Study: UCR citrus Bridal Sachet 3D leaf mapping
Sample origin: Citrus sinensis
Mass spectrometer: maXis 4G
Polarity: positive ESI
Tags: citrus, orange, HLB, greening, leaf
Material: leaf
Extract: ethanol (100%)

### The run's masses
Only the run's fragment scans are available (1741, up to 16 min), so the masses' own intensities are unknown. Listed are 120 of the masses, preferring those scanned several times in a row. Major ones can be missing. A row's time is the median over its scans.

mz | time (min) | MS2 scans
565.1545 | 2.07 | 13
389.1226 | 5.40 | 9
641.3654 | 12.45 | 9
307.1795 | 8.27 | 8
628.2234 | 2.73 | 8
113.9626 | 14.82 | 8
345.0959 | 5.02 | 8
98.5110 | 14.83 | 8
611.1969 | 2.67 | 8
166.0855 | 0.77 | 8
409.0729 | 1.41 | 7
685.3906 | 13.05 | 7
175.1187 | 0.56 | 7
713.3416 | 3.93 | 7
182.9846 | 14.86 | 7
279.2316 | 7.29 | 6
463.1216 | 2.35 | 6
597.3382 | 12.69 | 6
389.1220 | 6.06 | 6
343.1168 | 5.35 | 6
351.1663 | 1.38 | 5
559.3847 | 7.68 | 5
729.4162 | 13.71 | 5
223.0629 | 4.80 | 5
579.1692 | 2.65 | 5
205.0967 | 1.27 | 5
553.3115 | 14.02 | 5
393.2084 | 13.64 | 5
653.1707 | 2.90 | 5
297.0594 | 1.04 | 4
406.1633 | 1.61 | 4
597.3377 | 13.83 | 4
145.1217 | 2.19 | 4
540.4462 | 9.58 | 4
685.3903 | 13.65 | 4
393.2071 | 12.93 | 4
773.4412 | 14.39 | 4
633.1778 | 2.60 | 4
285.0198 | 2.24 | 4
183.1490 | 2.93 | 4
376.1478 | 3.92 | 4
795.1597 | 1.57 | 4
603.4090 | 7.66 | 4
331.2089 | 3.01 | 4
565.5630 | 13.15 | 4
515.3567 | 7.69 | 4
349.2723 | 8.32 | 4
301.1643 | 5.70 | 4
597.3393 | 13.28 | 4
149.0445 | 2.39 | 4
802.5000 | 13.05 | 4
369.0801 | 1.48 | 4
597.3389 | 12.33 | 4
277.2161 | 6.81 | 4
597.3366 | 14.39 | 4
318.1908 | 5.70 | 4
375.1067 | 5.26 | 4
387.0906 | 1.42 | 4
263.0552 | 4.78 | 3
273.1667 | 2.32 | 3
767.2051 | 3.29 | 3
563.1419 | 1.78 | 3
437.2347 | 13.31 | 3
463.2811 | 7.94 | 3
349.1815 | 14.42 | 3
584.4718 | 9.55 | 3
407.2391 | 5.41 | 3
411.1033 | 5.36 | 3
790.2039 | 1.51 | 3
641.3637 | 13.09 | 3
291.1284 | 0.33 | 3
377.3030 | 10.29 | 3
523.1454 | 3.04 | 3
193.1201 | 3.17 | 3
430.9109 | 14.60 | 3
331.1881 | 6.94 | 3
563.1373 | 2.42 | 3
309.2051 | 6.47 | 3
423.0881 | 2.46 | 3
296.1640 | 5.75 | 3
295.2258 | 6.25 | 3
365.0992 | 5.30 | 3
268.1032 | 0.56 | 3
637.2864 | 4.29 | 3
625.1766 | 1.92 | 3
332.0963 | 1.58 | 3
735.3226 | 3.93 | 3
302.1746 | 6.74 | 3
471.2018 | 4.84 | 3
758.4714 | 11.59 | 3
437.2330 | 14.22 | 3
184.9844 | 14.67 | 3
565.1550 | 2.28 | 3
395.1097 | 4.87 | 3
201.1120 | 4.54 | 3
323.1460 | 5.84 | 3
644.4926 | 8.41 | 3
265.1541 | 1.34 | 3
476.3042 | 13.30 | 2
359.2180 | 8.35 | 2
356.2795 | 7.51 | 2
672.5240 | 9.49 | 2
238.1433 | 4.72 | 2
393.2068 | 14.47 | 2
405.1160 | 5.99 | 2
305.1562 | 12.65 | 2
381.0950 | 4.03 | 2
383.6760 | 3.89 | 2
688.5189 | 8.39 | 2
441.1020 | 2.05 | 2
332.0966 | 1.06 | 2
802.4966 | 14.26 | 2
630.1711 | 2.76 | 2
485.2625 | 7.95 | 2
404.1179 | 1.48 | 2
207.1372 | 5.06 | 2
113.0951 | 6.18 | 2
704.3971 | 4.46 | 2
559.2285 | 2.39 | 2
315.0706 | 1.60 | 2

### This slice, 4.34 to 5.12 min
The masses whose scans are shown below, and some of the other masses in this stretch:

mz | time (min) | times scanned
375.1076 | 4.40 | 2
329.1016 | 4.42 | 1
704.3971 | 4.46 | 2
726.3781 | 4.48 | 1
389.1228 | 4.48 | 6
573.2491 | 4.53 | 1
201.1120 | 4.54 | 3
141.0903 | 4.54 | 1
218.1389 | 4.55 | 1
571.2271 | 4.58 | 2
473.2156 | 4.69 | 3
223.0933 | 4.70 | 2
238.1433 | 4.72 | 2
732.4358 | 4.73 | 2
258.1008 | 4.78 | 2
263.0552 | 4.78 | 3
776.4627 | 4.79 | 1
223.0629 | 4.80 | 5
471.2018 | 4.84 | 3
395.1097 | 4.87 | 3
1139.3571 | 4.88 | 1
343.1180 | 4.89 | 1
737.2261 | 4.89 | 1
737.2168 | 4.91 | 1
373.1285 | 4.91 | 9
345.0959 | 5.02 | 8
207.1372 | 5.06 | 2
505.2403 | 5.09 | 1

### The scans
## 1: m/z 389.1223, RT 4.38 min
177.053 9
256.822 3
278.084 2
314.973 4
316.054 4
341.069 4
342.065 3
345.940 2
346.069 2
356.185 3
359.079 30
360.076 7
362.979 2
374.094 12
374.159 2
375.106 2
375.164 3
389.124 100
Ion C20H21O8+, likely [M+H]+ of C20H20O8; structure open.

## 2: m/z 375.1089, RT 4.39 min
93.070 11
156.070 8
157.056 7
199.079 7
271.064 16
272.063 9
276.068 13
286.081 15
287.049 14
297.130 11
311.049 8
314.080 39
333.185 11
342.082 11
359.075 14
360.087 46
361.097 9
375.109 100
Ion formula probably C19H19O8+.

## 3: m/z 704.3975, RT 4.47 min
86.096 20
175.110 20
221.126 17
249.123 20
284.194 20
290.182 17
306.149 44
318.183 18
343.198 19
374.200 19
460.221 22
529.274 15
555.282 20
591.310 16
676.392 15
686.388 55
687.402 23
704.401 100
Ion C34H54N7O9+, likely [M+H]+ of C34H53N7O9; structure open. A better scan would help confirm this. Confidence 0.83.
Peak assignments:
- 704.401 = C34H54N7O9+ (precursor)
- 686.388 = C34H52N7O8+
- 555.282 = C29H39N4O7+
- 460.221 = C22H30N5O6+
- 249.123 = C13H17N2O3+
- 86.096 = C5H12N+

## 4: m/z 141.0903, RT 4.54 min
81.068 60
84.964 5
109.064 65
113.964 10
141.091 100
Ion C8H13O2+, likely [M+H]+ of C8H12O2; structure open.

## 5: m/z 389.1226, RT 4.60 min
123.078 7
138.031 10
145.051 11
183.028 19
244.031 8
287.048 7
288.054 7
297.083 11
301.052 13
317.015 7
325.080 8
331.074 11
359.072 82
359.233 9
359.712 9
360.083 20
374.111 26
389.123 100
Ion C20H21O8+, likely [M+H]+ of C20H20O8; structure open. Confidence 0.88. Class: Flavonoids. A better scan would help confirm this.
Peak assignments:
- 389.123 = C20H21O8+ (precursor)
- 359.072 = C18H15O8+
- 183.028 = C8H7O5+

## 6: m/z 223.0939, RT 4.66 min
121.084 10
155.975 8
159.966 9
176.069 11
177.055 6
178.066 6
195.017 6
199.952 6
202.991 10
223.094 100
Ion formula probably C10H16NaO4+. This ion alone may not settle the call.

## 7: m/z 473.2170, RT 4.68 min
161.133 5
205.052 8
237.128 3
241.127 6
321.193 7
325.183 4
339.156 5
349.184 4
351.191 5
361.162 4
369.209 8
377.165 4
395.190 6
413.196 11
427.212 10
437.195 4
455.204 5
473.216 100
Ion formula probably C26H33O8+. Confidence 0.65.
Peak assignments:
- 473.216 = C26H33O8+ (precursor)
- 455.204 = C26H31O7+
- 437.195 = C26H29O6+
- 427.212 = C25H31O6+
- 413.196 = C24H29O6+
- 361.162 = C20H25O6+
- 351.191 = C23H27O3+
- 339.156 = C21H23O4+
- 241.127 = C9H21O7+
- 237.128 = C17H17O+
- 161.133 = C12H17+

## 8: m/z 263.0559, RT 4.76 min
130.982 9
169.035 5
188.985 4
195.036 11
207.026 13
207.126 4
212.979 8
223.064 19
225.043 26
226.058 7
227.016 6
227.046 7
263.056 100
Reads as siloxane background ion. A better scan would help confirm this. Confidence 0.93.

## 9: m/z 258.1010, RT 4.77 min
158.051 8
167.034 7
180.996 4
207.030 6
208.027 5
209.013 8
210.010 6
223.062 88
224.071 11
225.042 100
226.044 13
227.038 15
Reads as siloxane background ion. Confidence 0.95.

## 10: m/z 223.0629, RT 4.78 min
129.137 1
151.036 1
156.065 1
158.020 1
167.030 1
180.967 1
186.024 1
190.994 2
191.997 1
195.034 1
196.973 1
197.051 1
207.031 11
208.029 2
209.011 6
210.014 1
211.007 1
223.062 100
Reads as siloxane background ion. A better scan would help confirm this. Confidence 0.93.

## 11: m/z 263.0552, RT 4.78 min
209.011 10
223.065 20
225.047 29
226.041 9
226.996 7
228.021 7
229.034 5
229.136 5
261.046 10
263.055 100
Reads as siloxane background ion. A better scan would help confirm this. Confidence 0.93.

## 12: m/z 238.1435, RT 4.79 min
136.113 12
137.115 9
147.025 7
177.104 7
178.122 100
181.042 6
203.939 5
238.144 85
Ion C13H20NO3+, likely [M+H]+ of C13H19NO3; structure open. A better scan would help confirm this. Confidence 0.83.
Peak assignments:
- 238.144 = C13H20NO3+ (precursor)
- 178.122 = C11H16NO+

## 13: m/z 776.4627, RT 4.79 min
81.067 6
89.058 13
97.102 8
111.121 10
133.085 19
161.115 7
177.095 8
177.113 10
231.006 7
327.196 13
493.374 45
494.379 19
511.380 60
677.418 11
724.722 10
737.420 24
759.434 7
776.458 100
Mass differences fit NH3 to 759.434. Low-mass fragments fit 97.102 C7H13+, 89.058 C4H9O2+. Possible markers: 89.058 (polyethylene glycol unit). No formula scored well. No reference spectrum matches.

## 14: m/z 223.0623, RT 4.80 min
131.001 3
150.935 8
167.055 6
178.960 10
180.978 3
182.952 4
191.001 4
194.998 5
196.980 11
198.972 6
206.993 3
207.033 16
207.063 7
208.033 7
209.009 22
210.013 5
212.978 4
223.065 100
Reads as siloxane background ion. A better scan would help confirm this. Confidence 0.93.

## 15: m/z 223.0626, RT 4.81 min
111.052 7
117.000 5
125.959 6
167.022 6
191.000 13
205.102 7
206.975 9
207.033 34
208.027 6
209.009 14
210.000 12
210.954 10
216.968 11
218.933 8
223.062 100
Reads as siloxane background ion. A better scan would help confirm this. Confidence 0.93.

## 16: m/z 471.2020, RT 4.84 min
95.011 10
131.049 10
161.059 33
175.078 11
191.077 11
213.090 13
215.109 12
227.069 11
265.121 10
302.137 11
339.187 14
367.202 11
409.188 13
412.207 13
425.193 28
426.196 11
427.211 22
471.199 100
[M+H]+ of C26H30O8; best candidate, uncertain: Limonin, CC1(C)OC2CC(=O)OCC23C1CC(=O)C1(C)C3CCC2(C)C(c3ccoc3)OC(=O)C3OC321. Confidence 0.58.
Peak assignments:
- 471.199 = C26H31O8+ (precursor)
- 427.211 = C25H31O6+
- 425.193 = C25H29O6+
- 265.121 = C18H17O2+
- 227.069 = C14H11O3+
- 213.090 = C14H13O2+
- 161.059 = C10H9O2+
- 131.049 = C9H7O+
- 95.011 = C5H3O2+
Candidates for C26H30O8 [M+H]+, with the chance of each:
- Limonin, CC1(C)OC2CC(=O)OCC23C1CC(=O)C1(C)C3CCC2(C)C(c3ccoc3)OC(=O)C3OC321 (0.58)
- CC12COC3C1C(C)(C=CC(=O)O2)C1CCC2(C)C(c4ccoc4)OC(=O)C4OC42C1(C)C3O (0.06)
- CC1(C)OC2CC(=O)OCC23C1CC(=O)C1(C)C3CCC2(C)C(c3ccco3)OC(=O)C3OC321 (0.05)
- CC1(C)OC2CCC(=O)OC23C1CC(=O)C1(C)C3CCC2(C)C(c3ccoc3)OC(=O)C3OC321 (0.04)
- none of these (0.27)

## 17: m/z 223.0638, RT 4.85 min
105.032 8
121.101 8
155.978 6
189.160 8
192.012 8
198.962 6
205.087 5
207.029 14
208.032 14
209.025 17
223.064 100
Reads as siloxane background ion. A better scan would help confirm this. Confidence 0.93.

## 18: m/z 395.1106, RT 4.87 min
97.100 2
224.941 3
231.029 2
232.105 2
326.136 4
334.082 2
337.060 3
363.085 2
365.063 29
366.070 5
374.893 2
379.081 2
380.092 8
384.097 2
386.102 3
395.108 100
[M+Na]+ of C20H20O7; best candidate, uncertain: Tangeritin, COc1ccc(-c2cc(=O)c3c(OC)c(OC)c(OC)c(OC)c3o2)cc1. Confidence 0.53. Class: Flavonoids.
Peak assignments:
- 395.108 = C20H20NaO7+ (precursor)
- 379.081 = C19H16NaO7+
- 365.063 = C18H14NaO7+
- 363.085 = C19H16NaO6+
- 231.029 = C12H7O5+
- 97.100 = C7H13+
Candidates for C20H20O7 [M+Na]+, with the chance of each:
- Tangeritin, COc1ccc(-c2cc(=O)c3c(OC)c(OC)c(OC)c(OC)c3o2)cc1 (0.53)
- 5,6,7,8-tetramethoxy-2-(2-methoxyphenyl)chromen-4-one, COc1ccccc1-c1cc(=O)c2c(OC)c(OC)c(OC)c(OC)c2o1 (0.05)
- Sinensetin, COc1ccc(-c2cc(=O)c3c(OC)c(OC)c(OC)cc3o2)cc1OC (0.04)
- none of these (0.38)

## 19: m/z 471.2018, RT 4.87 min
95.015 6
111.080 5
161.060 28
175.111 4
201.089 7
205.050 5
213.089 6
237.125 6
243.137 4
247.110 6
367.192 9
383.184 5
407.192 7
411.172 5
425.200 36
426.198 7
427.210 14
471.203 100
Ion formula C26H31O8+; adduct and structure open. Confidence 0.99.
Peak assignments:
- 471.203 = C26H31O8+ (precursor)
- 427.210 = C25H31O6+
- 383.184 = C23H27O5+
- 367.192 = C23H27O4+
- 247.110 = C18H15O+
- 243.137 = C16H19O2+
- 237.125 = C17H17O+
- 213.089 = C14H13O2+
- 205.050 = C11H9O4+
- 201.089 = C13H13O2+
- 175.111 = C12H15O+
- 161.060 = C10H9O2+
- 111.080 = C7H11O+

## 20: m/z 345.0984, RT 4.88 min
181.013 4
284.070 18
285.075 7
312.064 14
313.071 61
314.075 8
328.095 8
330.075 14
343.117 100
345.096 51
Ion formula C18H17O7+; adduct and structure open.

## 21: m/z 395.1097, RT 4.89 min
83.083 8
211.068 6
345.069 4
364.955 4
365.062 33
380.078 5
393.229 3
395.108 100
Ion C20H20NaO7+, likely [M+Na]+ of C20H20O7; structure open. Confidence 0.74.
Peak assignments:
- 395.108 = C20H20NaO7+ (precursor)
- 365.062 = C18H14NaO7+
Candidates for C20H20O7 [M+Na]+, with the chance of each:
- Quercetin Pentamethyl Ether, COc1cc(OC)c2c(=O)c(OC)c(-c3ccc(OC)c(OC)c3)oc2c1 (0.35)
- COc1cc(-c2oc3cc(C)cc(OC)c3c(=O)c2O)cc(OC)c1OC (0.04)
- Sinensetin, COc1ccc(-c2cc(=O)c3c(OC)c(OC)c(OC)cc3o2)cc1OC (0.03)
- none of these (0.58)

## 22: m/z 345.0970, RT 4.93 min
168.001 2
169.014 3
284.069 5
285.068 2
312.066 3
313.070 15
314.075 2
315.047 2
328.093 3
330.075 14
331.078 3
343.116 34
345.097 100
Ion formula C18H17O7+; adduct and structure open.

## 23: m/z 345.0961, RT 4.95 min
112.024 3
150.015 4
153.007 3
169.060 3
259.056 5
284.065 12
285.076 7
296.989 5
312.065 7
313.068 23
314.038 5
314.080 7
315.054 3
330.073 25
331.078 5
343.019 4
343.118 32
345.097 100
Ion formula C18H17O7+; adduct and structure open. Confidence 1.00. Class: Flavonoids.
Peak assignments:
- 345.097 = C18H17O7+ (precursor)
- 313.068 = C17H13O6+
- 285.076 = C16H13O5+

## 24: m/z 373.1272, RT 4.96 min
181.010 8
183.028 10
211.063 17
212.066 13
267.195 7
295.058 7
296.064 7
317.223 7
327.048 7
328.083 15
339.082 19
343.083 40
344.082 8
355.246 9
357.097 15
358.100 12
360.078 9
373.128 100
Appears at about the same time as scan 18, and the two masses fit one molecule, C20H20O7, as [M+Na]+ there and [M+H]+ here. The ion is then C20H21O7+.

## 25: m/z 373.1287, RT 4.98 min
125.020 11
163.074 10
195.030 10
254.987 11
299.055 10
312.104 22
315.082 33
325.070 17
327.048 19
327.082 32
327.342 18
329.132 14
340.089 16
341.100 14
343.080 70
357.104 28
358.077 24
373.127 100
Comes out with scan 18, and together they fit one molecule, C20H20O7, as [M+Na]+ there and [M+H]+ here. The ion is then C20H21O7+.

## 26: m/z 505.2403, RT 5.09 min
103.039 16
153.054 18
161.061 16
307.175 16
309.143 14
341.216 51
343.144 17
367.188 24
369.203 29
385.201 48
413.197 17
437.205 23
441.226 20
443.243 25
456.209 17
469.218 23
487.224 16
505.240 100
Ion formula probably C27H37O9+. A better scan would help confirm this. Confidence 0.85.
Peak assignments:
- 505.240 = C27H37O9+ (precursor)
- 469.218 = C27H33O7+
- 443.243 = C26H35O6+
- 441.226 = C26H33O6+
- 413.197 = C24H29O6+
- 385.201 = C23H29O5+
- 369.203 = C23H29O4+
- 367.188 = C23H27O4+
- 307.175 = C14H27O7+
- 161.061 = C10H9O2+
- 153.054 = C8H9O3+
- 103.039 = C4H7O3+

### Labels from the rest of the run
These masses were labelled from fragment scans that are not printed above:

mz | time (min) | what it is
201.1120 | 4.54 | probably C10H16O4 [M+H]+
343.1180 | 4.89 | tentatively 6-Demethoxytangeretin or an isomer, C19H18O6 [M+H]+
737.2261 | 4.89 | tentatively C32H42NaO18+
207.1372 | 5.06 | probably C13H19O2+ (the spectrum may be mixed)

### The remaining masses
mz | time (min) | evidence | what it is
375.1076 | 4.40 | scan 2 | tentatively C19H19O8+
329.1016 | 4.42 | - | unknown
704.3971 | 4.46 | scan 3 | probably C34H53N7O9 [M+H]+
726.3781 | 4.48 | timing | probably [M+Na]+ of the molecule that gives 704.3971 (C34H53N7O9)
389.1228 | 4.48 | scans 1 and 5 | probably C20H20O8 [M+H]+
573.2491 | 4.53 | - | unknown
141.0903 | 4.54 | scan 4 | probably C8H12O2 [M+H]+
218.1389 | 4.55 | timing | probably [M+NH4]+ of the molecule that gives 201.1120 (C10H16O4)
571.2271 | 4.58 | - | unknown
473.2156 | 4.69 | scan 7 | tentatively C26H33O8+
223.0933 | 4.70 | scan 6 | tentatively C10H16NaO4+
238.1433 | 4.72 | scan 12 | probably C13H19NO3 [M+H]+
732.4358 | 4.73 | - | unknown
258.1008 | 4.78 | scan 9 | probably a siloxane background ion
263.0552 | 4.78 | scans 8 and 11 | probably a siloxane background ion
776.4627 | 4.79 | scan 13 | unknown
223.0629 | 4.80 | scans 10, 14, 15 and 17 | probably a siloxane background ion
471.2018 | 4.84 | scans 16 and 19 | tentatively Limonin, C26H30O8 [M+H]+
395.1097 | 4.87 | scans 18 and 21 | tentatively Tangeritin, C20H20O7 [M+Na]+
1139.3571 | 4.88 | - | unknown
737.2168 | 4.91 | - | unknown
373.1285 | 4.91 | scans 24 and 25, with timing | probably [M+H]+ of the molecule that gives 395.1097 (tentatively Tangeritin)
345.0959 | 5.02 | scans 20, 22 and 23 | probably C18H17O7+
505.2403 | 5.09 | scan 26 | tentatively C27H37O9+

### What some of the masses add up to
- At 4.46 min, 2 masses probably come from one molecule, C34H53N7O9: 704.3971 [M+H]+ and 726.3781 [M+Na]+.
- At 4.54 min, 2 masses probably come from one molecule, C10H16O4: 201.1120 [M+H]+ and 218.1389 [M+NH4]+.
- At 4.87 min, 2 masses probably come from one molecule, tentatively Tangeritin (C20H20O7): 395.1097 [M+Na]+ and 373.1285 [M+H]+.